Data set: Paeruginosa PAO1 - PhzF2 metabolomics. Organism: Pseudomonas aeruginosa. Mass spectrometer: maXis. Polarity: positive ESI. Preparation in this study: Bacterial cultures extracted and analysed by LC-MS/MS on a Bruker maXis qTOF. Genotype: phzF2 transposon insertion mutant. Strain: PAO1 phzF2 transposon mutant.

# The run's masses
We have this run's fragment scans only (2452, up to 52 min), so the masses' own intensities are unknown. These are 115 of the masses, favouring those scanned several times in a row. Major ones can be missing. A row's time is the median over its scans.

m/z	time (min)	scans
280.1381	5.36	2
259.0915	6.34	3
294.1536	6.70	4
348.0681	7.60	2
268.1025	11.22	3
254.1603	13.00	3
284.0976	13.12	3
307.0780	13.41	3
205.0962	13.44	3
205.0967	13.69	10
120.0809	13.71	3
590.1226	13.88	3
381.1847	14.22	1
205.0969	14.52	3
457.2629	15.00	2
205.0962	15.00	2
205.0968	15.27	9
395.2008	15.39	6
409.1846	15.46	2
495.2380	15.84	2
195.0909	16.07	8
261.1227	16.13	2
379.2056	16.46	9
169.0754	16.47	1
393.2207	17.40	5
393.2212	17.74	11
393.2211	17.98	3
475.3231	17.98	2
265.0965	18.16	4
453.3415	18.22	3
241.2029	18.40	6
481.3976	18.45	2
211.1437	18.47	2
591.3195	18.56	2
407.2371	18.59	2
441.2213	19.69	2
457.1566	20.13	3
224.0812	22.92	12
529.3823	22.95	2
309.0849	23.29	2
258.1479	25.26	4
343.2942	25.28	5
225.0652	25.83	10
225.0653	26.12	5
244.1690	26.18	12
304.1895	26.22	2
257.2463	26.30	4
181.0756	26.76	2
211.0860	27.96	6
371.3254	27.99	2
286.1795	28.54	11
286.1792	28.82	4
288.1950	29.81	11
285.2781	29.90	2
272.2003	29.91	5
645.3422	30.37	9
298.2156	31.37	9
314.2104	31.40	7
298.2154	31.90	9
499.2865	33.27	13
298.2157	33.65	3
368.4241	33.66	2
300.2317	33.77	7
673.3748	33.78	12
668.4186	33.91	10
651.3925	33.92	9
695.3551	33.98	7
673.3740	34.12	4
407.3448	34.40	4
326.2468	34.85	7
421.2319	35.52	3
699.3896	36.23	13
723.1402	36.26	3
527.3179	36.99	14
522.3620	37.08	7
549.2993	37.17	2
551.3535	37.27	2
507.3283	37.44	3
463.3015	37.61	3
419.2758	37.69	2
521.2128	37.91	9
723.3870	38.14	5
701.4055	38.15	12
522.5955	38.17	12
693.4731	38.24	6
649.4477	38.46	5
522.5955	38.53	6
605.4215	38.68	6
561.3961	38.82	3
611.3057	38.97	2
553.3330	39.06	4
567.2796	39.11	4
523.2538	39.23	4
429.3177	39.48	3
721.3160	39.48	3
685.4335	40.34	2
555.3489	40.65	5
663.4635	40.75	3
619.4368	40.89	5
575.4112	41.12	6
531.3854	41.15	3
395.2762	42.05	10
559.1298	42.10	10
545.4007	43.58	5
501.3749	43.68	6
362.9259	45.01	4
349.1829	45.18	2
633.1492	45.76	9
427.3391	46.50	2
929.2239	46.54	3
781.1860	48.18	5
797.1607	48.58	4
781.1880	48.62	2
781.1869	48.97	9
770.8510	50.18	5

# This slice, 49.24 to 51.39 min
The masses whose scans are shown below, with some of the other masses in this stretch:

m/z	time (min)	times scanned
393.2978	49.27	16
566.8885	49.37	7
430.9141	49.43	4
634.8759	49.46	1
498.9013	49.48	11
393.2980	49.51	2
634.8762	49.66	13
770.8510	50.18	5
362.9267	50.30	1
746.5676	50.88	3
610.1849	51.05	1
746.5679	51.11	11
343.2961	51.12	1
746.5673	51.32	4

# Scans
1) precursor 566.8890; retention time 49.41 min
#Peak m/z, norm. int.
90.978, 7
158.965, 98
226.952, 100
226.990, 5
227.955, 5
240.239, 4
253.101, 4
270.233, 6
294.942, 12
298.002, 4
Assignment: Likely salt cluster ion. Confidence 0.80.

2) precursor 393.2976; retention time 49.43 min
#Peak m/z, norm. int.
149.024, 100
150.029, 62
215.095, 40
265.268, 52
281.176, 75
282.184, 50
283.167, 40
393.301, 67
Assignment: The ion is C22H42NaO4+. This scan alone may not settle the call.

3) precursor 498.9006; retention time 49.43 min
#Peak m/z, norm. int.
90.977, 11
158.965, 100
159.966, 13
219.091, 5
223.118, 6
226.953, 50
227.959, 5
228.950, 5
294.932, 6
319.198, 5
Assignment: Likely salt cluster ion. Confidence 0.80.

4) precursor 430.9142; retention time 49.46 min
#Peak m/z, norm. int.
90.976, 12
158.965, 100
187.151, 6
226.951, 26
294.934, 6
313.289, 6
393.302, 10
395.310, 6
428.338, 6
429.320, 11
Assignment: Likely salt cluster ion. Confidence 0.80.

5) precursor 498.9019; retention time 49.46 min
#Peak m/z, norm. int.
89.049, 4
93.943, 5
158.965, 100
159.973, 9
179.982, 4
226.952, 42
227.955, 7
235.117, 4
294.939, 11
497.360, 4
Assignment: Likely salt cluster ion. Confidence 0.80.

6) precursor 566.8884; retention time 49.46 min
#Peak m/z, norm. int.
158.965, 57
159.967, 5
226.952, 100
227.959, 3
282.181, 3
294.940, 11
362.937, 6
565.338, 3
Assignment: Likely salt cluster ion. Confidence 0.80.

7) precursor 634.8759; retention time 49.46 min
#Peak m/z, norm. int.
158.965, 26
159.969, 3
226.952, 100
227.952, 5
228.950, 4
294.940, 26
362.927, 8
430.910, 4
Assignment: Likely salt cluster ion. Confidence 0.80.

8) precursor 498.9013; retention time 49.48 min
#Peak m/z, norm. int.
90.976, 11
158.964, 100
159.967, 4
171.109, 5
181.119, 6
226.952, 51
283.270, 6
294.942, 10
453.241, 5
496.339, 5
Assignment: Likely salt cluster ion. Confidence 0.80.

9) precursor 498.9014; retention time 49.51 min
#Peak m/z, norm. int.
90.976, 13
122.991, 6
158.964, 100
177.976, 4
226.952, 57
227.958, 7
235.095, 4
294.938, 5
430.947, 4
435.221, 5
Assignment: Likely salt cluster ion. Confidence 0.80.

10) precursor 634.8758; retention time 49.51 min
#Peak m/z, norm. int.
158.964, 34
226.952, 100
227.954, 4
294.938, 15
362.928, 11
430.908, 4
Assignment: Likely salt cluster ion. Confidence 0.80.

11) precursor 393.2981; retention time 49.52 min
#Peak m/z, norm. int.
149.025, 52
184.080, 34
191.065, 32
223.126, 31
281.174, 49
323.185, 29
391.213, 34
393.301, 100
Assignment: Ion formula probably C22H42NaO4+. This scan alone may not settle the call.

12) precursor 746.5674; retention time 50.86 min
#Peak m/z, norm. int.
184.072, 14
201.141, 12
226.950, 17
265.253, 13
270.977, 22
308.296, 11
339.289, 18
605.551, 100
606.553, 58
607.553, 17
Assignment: The ion is C41H81NO8P+. Confidence 1.00. Class: Glycerophospholipids.
Fragment ions: 606.553 = C35H77NO4P+; 605.551 = C39H73O4+; 339.289 = C21H39O3+; 308.296 = C20H38NO+; 265.253 = C18H33O+; 184.072 = C5H15NO4P+

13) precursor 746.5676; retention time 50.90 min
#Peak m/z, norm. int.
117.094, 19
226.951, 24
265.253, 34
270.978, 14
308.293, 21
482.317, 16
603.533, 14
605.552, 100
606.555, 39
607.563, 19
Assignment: The ion is C41H81NO8P+. Confidence 1.00. Class: Glycerophospholipids.
Fragment ions: 605.552 = C39H73O4+; 603.533 = C39H71O4+; 308.293 = C20H38NO+; 265.253 = C18H33O+

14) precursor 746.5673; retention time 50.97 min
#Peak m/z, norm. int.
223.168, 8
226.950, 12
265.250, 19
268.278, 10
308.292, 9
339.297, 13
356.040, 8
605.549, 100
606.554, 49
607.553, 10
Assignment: The ion is C41H81NO8P+. Confidence 1.00. Class: Glycerophospholipids.
Fragment ions: 605.549 = C39H73O4+; 308.292 = C20H38NO+; 223.168 = C14H23O2+

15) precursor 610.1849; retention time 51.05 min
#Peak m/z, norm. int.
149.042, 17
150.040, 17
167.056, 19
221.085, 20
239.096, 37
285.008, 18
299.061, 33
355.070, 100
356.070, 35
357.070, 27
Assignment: Likely siloxane background ion. This scan alone may not settle the call. Confidence 0.93.

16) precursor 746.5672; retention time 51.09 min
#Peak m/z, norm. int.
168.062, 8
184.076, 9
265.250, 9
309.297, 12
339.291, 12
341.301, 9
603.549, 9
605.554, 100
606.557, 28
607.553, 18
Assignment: The ion is C41H81NO8P+. Confidence 1.00. Class: Glycerophospholipids.
Fragment ions: 605.554 = C39H73O4+; 603.549 = C36H76O4P+; 339.291 = C21H39O3+; 265.250 = C18H33O+; 184.076 = C12H10NO+

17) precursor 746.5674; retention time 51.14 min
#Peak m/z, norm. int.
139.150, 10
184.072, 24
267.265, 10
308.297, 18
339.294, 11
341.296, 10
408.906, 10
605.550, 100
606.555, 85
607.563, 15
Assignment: Ion formula probably C41H81NO8P+. Confidence 0.76. Class: Glycerophospholipids.
Fragment ions: 606.555 = C35H77NO4P+; 605.550 = C39H73O4+; 308.297 = C20H38NO+; 184.072 = C5H15NO4P+

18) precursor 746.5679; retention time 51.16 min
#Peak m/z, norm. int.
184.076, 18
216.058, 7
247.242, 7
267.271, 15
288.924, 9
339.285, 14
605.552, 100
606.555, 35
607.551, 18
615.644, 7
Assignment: Ion formula probably C41H81NO8P+. Confidence 0.78. Class: Glycerophospholipids.
Fragment ions: 605.552 = C39H73O4+; 267.271 = C18H35O+; 247.242 = C18H31+; 184.076 = C12H10NO+

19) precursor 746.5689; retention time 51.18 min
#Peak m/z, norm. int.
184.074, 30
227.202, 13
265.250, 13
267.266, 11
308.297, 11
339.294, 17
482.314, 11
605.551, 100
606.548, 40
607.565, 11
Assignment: The ion is C41H81NO8P+. Confidence 0.91. Class: Glycerophospholipids.
Fragment ions: 607.565 = C39H75O4+; 606.548 = C38H72NO4+; 605.551 = C39H73O4+; 308.297 = C20H38NO+; 227.202 = C14H27O2+; 184.074 = C5H15NO4P+

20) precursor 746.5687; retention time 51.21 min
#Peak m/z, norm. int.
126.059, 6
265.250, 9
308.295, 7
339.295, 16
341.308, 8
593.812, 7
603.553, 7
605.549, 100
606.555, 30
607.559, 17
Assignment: Ion formula probably C41H81NO8P+. Confidence 0.79. Class: Glycerophospholipids.
Fragment ions: 605.549 = C39H73O4+; 308.295 = C20H38NO+

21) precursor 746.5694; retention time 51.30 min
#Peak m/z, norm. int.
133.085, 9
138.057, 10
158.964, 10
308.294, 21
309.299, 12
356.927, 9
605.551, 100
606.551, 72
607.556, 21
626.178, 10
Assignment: The ion is C41H81NO8P+. Confidence 0.96. Class: Glycerophospholipids.
Fragment ions: 605.551 = C39H73O4+; 308.294 = C20H38NO+

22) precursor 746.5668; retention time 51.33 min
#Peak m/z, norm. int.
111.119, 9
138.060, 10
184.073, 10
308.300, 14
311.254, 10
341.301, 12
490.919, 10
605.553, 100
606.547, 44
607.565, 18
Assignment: Ion formula probably C41H81NO8P+. Confidence 0.76. Class: Glycerophospholipids.
Fragment ions: 607.565 = C39H75O4+; 606.547 = C38H72NO4+; 605.553 = C39H73O4+; 184.073 = C5H15NO4P+

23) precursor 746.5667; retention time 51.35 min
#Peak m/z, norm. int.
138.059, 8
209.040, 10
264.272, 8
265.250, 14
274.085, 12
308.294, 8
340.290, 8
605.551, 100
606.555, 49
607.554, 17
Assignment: [M+H]+ of PE 36:1, C41H80NO8P. Confidence 0.92.
Fragment ions: 605.551 = C39H73O4+; 308.294 = C20H38NO+; 265.250 = C18H33O+

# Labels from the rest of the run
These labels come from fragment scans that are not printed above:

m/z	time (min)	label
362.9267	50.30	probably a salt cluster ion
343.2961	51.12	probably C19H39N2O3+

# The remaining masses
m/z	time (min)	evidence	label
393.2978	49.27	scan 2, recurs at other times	probably C22H42NaO4+ (perhaps background, or a peak's tail)
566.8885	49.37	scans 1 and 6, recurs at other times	probably a salt cluster ion (perhaps background, or a peak's tail)
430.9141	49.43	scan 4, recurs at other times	probably a salt cluster ion (perhaps background, or a peak's tail)
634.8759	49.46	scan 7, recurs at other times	probably a salt cluster ion (perhaps background, or a peak's tail)
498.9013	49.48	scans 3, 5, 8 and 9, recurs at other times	probably a salt cluster ion (perhaps background, or a peak's tail)
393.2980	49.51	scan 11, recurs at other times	tentatively C22H42NaO4+ (perhaps background, or a peak's tail)
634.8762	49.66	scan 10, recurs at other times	probably a salt cluster ion (perhaps background, or a peak's tail)
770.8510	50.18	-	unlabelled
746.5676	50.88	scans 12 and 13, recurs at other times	C41H81NO8P+ (perhaps background, or a peak's tail)
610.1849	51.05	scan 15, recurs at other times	probably a siloxane background ion (perhaps background, or a peak's tail)
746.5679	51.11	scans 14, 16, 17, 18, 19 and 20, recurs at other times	C41H81NO8P+ (perhaps background, or a peak's tail)
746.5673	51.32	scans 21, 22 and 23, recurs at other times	PE 36:1, C41H80NO8P [M+H]+ (perhaps background, or a peak's tail)